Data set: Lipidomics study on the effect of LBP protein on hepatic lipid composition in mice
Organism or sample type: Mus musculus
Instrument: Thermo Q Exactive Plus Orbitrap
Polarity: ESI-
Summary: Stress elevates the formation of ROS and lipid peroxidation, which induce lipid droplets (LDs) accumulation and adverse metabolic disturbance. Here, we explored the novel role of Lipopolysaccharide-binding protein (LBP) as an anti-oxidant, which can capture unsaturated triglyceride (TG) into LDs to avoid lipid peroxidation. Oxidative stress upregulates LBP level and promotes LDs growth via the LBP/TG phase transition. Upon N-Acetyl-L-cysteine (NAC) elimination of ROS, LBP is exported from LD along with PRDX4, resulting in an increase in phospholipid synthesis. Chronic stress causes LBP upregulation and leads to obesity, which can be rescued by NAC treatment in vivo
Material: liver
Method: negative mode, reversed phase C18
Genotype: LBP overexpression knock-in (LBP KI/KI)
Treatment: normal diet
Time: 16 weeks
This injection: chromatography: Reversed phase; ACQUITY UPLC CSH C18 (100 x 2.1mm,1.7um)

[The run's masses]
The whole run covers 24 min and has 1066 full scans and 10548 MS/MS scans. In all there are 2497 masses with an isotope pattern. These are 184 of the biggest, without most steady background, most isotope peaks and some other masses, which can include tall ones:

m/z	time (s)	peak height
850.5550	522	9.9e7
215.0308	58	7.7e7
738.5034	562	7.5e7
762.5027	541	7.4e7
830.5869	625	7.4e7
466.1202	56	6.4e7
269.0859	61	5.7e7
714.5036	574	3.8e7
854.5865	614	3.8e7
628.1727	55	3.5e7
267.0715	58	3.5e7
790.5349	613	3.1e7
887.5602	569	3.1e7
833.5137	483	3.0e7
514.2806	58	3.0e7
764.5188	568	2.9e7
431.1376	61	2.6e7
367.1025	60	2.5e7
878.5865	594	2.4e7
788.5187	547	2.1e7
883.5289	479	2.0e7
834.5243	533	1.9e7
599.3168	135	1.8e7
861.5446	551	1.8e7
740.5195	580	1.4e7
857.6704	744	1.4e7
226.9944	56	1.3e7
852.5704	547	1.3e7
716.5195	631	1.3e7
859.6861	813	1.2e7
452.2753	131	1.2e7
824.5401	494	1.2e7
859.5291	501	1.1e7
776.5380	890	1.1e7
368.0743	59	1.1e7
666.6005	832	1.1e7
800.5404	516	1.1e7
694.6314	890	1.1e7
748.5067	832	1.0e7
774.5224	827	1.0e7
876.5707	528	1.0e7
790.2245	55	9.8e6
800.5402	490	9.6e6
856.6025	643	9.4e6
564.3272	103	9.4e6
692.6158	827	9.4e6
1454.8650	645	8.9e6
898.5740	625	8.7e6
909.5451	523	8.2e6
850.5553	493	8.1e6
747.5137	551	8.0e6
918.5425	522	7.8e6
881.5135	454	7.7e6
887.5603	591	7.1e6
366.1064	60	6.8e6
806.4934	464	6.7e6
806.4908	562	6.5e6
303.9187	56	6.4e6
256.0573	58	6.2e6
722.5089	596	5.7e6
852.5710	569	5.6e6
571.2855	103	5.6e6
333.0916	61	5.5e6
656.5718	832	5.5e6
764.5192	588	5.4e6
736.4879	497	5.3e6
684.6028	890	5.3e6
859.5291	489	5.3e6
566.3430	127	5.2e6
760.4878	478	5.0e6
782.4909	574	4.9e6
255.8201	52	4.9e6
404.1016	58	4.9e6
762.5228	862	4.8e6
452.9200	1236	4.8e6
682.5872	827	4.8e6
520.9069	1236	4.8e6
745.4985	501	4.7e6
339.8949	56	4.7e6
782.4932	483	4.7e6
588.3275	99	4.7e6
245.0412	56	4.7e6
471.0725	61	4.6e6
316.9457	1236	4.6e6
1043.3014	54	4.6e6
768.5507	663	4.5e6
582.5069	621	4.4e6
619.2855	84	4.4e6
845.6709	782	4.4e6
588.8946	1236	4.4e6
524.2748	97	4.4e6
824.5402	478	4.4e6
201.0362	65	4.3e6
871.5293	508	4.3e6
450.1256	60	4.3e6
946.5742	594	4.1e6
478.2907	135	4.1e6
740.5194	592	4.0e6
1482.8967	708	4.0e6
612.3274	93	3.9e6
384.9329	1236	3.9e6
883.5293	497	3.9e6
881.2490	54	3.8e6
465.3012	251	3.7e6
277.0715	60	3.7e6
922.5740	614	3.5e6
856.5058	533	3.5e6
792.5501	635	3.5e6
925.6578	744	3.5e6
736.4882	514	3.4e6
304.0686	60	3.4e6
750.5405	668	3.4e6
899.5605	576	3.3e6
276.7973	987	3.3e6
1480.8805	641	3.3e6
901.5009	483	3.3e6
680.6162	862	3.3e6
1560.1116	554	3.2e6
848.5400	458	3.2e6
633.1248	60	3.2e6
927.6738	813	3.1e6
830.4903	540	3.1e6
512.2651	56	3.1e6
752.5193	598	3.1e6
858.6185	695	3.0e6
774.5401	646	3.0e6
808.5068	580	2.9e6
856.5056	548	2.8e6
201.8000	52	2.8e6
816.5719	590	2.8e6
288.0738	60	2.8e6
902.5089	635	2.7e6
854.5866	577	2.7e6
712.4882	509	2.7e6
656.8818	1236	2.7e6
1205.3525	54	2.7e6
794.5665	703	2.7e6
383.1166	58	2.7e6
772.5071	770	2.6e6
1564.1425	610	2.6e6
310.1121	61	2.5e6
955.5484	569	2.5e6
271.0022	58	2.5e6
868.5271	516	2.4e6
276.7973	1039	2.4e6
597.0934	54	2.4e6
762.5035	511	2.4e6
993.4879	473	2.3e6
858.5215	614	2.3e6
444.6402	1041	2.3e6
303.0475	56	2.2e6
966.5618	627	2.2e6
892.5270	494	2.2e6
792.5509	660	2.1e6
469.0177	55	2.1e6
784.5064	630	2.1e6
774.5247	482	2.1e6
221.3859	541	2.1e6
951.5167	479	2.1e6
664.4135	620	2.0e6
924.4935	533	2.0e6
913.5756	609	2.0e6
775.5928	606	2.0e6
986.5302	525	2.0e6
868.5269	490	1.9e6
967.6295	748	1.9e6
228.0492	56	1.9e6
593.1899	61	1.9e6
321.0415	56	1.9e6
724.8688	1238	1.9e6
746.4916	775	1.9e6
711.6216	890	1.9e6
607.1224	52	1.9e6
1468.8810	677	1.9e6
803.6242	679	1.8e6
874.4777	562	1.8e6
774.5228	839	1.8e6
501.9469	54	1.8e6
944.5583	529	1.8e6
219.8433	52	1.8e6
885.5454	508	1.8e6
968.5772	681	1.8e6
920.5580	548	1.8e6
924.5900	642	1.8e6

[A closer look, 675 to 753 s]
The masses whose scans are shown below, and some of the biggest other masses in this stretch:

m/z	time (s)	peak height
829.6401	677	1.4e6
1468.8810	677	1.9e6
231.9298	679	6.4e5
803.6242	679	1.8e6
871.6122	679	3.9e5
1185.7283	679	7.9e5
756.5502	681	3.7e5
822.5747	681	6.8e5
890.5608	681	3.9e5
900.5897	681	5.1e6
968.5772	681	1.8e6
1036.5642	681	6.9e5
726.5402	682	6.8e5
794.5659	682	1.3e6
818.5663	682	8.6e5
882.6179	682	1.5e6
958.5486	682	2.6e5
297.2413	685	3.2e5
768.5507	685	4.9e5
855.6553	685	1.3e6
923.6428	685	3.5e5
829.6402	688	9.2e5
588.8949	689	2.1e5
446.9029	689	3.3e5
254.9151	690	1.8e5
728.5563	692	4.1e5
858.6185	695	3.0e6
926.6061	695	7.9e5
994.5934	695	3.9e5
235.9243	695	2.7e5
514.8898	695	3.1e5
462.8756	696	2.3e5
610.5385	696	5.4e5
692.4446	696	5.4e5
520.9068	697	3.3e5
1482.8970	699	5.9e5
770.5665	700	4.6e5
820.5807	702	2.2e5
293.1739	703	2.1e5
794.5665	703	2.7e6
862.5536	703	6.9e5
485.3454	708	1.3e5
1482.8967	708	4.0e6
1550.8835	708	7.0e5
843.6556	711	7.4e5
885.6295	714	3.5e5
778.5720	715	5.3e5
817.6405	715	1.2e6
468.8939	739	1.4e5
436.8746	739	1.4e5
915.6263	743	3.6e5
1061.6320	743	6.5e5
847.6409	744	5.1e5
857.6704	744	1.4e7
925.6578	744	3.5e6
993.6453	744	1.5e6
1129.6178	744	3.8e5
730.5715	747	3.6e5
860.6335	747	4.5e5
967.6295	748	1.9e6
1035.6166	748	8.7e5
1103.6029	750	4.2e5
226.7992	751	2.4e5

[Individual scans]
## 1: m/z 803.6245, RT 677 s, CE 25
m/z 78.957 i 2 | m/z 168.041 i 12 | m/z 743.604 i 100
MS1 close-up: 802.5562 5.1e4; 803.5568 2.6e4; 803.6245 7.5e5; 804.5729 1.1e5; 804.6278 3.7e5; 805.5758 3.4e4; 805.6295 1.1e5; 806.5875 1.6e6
Level 3: SM 38:1;O2 | C43H87N2O6P | [M+HCOO]-.
Annotated peaks: 743.604 = C42H84N2O6P- (loss of C2H4O2) | 168.041 = C4H11NO4P-

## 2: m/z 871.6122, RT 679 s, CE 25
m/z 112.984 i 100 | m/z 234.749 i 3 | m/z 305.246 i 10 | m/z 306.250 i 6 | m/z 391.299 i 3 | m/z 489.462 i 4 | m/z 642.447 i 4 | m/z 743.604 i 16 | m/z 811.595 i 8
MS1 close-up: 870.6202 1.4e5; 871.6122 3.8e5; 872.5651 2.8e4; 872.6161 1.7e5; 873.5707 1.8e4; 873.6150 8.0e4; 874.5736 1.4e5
Elutes with scan 1, and the two masses fit one molecule, C43H87N2O6P, as [M+HCOO]- there and [M+HCOO+HCOONa]- here. So this ion is probably C45H89N2NaO10P-.

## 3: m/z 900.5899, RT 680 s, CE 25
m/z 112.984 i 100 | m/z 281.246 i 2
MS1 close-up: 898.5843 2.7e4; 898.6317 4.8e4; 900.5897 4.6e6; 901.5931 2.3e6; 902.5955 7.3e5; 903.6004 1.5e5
Best ion formula, uncertain: C48H87NO12P-. This ion alone may not settle the call. Much of the strong signal is not assigned to this ion.

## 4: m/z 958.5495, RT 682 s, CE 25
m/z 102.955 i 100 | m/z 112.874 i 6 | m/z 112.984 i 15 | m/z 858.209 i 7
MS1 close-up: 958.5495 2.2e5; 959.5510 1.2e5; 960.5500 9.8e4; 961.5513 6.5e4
Best ion formula, uncertain: C52H80NO15-. A better scan would help confirm this. Much of the strong signal is not assigned to this ion.

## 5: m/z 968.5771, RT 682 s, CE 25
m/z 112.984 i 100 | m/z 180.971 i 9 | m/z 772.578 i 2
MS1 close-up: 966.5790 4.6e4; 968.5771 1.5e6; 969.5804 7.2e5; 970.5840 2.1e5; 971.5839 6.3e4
Elutes with scan 3, and the two masses fit one molecule, C47H86NO10P, as [M+HCOO]- there and [M+HCOO+HCOONa]- here. From this scan alone: Best ion formula, uncertain: C49H86F3NO12P-. This ion alone may not settle the call. (p = 0.68).
Annotated peaks: 180.971 = CH4F2O6P-

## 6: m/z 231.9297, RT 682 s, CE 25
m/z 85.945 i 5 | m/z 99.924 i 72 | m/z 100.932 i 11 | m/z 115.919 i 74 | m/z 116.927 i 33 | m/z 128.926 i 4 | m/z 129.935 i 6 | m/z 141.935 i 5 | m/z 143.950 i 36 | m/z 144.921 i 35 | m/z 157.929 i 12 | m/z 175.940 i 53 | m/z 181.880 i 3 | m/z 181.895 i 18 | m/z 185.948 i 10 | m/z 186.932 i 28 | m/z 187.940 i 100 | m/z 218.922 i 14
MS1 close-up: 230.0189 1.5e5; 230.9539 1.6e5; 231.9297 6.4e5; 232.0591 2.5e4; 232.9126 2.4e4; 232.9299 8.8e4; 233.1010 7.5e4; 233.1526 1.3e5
Likely inorganic or metal-containing ion. (p = 0.80)

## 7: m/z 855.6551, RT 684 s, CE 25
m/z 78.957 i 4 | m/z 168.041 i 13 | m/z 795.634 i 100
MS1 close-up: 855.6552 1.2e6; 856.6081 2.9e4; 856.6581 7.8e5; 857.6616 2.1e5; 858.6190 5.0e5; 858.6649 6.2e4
Lipid: SM 42:3;O2 (C47H91N2O6P, [M+HCOO]-).
Annotated peaks: 795.634 = C46H88N2O6P- (loss of C2H4O2) | 168.041 = C4H11NO4P-

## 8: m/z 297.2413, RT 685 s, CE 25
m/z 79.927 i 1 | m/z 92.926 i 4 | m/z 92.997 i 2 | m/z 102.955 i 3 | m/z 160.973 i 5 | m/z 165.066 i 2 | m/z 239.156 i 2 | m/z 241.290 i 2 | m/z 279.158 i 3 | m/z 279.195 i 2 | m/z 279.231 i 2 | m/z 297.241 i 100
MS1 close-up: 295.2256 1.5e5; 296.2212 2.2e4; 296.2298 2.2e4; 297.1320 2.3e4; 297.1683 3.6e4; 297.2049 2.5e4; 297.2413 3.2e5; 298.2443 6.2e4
Best ion formula, uncertain: C18H33O3-.

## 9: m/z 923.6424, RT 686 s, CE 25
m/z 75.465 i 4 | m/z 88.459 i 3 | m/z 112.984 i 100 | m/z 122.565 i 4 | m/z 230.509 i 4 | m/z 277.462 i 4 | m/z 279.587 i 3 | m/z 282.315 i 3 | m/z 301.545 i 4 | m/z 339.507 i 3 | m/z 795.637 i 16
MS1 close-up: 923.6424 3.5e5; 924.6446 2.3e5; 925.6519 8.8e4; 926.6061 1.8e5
Elutes with scan 7, and together they fit one molecule, C47H91N2O6P, as [M+HCOO]- there and [M+HCOO+HCOONa]- here. That would make the ion C49H93N2NaO10P-.
Annotated peaks: 112.984 = C2H2NaO4-

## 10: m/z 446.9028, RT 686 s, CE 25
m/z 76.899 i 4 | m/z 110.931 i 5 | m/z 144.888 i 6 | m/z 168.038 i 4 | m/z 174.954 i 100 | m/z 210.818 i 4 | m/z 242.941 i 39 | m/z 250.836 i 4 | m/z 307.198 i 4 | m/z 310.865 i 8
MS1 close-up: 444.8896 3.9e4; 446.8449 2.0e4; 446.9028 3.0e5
Likely inorganic or metal-containing ion. (p = 0.80)

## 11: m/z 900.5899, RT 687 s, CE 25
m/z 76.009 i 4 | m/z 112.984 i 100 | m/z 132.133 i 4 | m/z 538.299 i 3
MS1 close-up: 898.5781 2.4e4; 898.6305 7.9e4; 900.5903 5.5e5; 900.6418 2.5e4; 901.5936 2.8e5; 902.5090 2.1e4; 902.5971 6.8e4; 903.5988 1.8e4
Ion formula C48H87NO12P-; adduct and structure open. This ion alone may not settle the call. Much of the strong signal is not assigned to this ion.

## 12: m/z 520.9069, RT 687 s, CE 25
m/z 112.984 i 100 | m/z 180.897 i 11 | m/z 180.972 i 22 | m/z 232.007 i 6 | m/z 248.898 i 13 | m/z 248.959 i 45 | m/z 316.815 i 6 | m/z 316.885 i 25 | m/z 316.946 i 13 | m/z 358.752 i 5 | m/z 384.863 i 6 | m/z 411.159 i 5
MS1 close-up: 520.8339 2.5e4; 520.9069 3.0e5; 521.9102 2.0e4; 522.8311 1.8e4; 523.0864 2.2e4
Likely inorganic or metal-containing ion. (p = 0.80)

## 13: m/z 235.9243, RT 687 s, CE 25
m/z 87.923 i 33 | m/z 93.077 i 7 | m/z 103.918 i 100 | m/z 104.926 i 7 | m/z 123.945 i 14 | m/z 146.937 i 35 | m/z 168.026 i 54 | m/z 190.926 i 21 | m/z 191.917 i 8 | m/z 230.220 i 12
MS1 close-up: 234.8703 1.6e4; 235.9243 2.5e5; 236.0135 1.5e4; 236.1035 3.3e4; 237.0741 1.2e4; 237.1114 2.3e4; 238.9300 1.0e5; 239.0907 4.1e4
Likely inorganic or metal-containing ion. (p = 0.80)

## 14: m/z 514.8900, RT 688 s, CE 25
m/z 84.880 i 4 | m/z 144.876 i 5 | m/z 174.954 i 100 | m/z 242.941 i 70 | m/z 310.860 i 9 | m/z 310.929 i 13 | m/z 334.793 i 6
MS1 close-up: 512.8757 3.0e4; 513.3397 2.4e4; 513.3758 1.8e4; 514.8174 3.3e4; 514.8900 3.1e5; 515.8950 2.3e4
Likely inorganic or metal-containing ion. (p = 0.80)

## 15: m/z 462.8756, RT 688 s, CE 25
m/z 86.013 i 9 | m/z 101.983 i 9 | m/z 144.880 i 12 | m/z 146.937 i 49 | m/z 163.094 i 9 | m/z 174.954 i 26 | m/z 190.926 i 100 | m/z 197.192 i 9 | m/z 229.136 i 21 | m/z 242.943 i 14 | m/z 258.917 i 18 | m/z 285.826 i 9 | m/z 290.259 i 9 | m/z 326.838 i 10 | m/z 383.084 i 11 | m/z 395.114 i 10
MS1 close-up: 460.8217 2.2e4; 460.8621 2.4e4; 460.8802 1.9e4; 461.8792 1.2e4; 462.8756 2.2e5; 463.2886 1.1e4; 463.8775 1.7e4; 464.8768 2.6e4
Likely inorganic or metal-containing ion. (p = 0.80)

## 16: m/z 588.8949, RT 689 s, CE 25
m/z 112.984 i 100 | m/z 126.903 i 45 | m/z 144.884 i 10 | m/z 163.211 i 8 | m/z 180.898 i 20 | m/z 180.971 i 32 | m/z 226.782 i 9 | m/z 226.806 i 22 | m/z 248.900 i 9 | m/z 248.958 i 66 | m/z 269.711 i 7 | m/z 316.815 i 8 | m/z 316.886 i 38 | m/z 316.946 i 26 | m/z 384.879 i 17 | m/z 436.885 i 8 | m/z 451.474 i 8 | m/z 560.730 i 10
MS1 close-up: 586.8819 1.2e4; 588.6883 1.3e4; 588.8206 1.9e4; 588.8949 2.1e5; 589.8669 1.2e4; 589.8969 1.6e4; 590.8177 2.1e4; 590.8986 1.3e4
Likely inorganic or metal-containing ion. (p = 0.80)

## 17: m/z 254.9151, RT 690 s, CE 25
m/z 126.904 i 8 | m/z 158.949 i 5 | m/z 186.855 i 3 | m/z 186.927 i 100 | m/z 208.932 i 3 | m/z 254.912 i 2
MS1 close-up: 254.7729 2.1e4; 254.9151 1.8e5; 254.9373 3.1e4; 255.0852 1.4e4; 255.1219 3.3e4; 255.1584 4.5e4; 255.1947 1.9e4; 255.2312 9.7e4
Likely inorganic or metal-containing ion. (p = 0.80) The spectrum may be mixed.

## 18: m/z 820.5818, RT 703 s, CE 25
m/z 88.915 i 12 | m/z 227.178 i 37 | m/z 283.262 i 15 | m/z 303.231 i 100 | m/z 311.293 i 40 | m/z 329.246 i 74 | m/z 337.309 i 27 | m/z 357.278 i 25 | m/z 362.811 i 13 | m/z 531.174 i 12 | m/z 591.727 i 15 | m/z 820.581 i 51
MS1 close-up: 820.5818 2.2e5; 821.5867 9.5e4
A weak lead: PE 42:5, C47H84NO8P, [M-H]-. (p = 0.54).
Annotated peaks: 820.581 = C47H83NO8P- (precursor) | 357.278 = C24H37O2- | 337.309 = C22H41O2- | 329.246 = C22H33O2- | 311.293 = C20H39O2- | 303.231 = C20H31O2- | 283.262 = C18H35O2- | 227.178 = C17H23-

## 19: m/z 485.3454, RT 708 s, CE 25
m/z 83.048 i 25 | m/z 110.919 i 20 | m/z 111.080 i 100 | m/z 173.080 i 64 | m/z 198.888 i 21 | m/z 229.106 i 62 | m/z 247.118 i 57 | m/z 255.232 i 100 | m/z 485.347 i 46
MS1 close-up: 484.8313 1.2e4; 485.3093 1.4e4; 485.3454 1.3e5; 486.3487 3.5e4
Ion formula C27H49O7-; adduct and structure open. (p = 0.99). Likely class: Glycerolipids.
Annotated peaks: 485.347 = C27H49O7- (precursor) | 255.232 = C16H31O2- | 229.106 = C11H17O5- | 173.080 = C8H13O4-

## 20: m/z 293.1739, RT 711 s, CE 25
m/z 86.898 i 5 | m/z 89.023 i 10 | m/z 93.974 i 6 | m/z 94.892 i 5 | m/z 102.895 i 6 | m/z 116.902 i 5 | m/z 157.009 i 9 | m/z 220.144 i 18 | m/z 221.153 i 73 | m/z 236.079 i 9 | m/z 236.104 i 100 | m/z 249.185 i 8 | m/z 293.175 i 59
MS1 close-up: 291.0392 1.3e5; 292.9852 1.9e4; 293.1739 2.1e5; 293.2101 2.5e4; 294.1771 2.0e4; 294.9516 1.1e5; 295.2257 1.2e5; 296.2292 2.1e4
Likely formula C17H26O4 ([M-H]-, ion C17H25O4-). A better scan would help confirm this. (p = 0.91).
Annotated peaks: 293.175 = C17H25O4- (precursor) | 236.104 = C13H16O4-• | 221.153 = C14H21O2- (loss of C3H4O2)

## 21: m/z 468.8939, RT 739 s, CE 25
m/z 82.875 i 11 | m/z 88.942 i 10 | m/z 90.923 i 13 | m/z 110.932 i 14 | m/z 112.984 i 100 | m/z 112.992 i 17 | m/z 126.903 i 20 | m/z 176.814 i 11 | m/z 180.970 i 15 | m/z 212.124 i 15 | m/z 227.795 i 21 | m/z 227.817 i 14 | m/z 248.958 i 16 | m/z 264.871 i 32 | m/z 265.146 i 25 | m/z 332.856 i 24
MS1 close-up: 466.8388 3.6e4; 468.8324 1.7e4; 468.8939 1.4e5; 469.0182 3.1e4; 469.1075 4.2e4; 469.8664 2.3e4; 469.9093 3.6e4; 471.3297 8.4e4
Likely inorganic or metal-containing ion. (p = 0.80)

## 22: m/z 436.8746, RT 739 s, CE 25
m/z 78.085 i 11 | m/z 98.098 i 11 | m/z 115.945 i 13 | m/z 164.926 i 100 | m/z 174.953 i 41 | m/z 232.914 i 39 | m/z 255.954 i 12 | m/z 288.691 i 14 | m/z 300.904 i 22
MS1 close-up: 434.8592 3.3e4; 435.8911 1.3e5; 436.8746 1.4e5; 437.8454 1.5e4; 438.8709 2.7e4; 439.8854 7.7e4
Likely inorganic or metal-containing ion. (p = 0.80)

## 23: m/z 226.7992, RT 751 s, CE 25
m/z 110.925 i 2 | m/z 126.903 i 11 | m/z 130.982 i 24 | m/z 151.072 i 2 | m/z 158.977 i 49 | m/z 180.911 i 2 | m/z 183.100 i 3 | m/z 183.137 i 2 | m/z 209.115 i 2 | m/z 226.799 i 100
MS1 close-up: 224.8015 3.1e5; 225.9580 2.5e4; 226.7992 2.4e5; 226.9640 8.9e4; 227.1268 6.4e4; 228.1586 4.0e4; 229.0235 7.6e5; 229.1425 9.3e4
Likely inorganic or metal-containing ion. (p = 0.80)

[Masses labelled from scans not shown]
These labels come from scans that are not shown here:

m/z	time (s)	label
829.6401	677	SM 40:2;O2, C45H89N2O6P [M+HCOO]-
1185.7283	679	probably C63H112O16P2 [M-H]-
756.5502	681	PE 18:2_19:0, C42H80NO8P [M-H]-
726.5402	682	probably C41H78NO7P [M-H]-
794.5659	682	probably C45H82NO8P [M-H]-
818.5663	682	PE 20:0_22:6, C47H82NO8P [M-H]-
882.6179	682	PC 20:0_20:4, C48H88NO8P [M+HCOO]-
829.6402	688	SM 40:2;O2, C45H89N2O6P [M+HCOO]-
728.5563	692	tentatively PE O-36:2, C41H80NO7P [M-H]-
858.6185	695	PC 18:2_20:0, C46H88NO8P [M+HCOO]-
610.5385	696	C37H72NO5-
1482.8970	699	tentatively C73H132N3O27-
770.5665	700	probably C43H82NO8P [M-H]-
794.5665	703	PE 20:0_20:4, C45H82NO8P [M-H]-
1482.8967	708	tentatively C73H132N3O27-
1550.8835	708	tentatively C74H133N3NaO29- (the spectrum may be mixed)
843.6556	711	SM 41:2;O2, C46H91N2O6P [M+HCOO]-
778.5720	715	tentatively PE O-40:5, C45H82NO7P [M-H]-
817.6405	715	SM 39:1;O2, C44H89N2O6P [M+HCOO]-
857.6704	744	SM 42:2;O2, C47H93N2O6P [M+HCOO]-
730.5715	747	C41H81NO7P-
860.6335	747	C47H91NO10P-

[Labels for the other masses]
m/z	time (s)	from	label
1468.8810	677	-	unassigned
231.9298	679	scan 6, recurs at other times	probably an inorganic or metal-containing ion (perhaps background, or a peak's tail)
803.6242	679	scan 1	SM 38:1;O2, C43H87N2O6P [M+HCOO]-
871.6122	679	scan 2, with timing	probably [M+HCOO+HCOONa]- of the molecule that gives 803.6242 (SM 38:1;O2)
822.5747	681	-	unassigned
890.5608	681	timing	probably [M+Cl]- of the molecule that gives 900.5897 (tentatively C47H86NO10P)
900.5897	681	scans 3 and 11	tentatively C48H87NO12P- (the spectrum may be mixed), which with 890.5608 fits [M+HCOO]- of C47H86NO10P
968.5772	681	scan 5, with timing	tentatively C49H86F3NO12P-, though it may just be [M+HCOO+HCOONa]- of the molecule that gives 900.5897 (tentatively C47H86NO10P)
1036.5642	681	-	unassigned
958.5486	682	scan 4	tentatively C52H80NO15- (the spectrum may be mixed)
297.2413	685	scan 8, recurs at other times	tentatively C18H33O3- (perhaps background, or a peak's tail)
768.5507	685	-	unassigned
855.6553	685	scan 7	SM 42:3;O2, C47H91N2O6P [M+HCOO]-
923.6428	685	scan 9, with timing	probably [M+HCOO+HCOONa]- of the molecule that gives 855.6553 (SM 42:3;O2)
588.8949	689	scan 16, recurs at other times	probably an inorganic or metal-containing ion (perhaps background, or a peak's tail)
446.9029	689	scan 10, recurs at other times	probably an inorganic or metal-containing ion (perhaps background, or a peak's tail)
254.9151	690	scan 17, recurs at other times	probably an inorganic or metal-containing ion (perhaps background, or a peak's tail)
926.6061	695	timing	probably [M+HCOO+HCOONa]- of the molecule that gives 858.6185 (PC 18:2_20:0)
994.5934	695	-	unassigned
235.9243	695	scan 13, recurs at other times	probably an inorganic or metal-containing ion (perhaps background, or a peak's tail)
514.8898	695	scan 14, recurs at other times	probably an inorganic or metal-containing ion (perhaps background, or a peak's tail)
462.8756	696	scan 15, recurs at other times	probably an inorganic or metal-containing ion (perhaps background, or a peak's tail)
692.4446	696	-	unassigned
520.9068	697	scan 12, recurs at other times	probably an inorganic or metal-containing ion (perhaps background, or a peak's tail)
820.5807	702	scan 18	tentatively PE 42:5, C47H84NO8P [M-H]-
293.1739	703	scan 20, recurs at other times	probably C17H26O4 [M-H]- (perhaps background, or a peak's tail)
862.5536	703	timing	probably [M-H+HCOONa]- of the molecule that gives 794.5665 (PE 20:0_20:4)
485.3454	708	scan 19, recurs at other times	C27H49O7- (perhaps background, or a peak's tail)
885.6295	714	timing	probably [M+HCOO+HCOONa]- of the molecule that gives 817.6405 (SM 39:1;O2)
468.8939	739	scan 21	probably an inorganic or metal-containing ion
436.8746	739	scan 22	probably an inorganic or metal-containing ion
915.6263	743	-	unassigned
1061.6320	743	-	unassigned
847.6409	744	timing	probably [M+Cl]- of the molecule that gives 857.6704 (SM 42:2;O2)
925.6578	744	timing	probably [M+HCOO+HCOONa]- of the molecule that gives 857.6704 (SM 42:2;O2)
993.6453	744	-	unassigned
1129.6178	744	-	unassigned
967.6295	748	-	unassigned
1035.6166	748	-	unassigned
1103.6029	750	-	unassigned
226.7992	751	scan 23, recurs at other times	probably an inorganic or metal-containing ion (perhaps background, or a peak's tail)

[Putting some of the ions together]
- At 679 s, 2 masses probably come from one molecule, SM 38:1;O2 (C43H87N2O6P): 803.6242 [M+HCOO]- and 871.6122 [M+HCOO+HCOONa]-.
- At 681 s, 2 masses probably come from one molecule, C47H86NO10P: 900.5897 [M+HCOO]- and 890.5608 [M+Cl]-.
- At 685 s, 2 masses probably come from one molecule, SM 42:3;O2 (C47H91N2O6P): 855.6553 [M+HCOO]- and 923.6428 [M+HCOO+HCOONa]-.
- At 695 s, 2 masses probably come from one molecule, PC 18:2_20:0 (C46H88NO8P): 858.6185 [M+HCOO]- and 926.6061 [M+HCOO+HCOONa]-.
- At 703 s, 2 masses probably come from one molecule, PE 20:0_20:4 (C45H82NO8P): 794.5665 [M-H]- and 862.5536 [M-H+HCOONa]-.
- At 715 s, 2 masses probably come from one molecule, SM 39:1;O2 (C44H89N2O6P): 817.6405 [M+HCOO]- and 885.6295 [M+HCOO+HCOONa]-.
- At 744 s, 3 masses probably come from one molecule, SM 42:2;O2 (C47H93N2O6P): 857.6704 [M+HCOO]-, 847.6409 [M+Cl]- and 925.6578 [M+HCOO+HCOONa]-.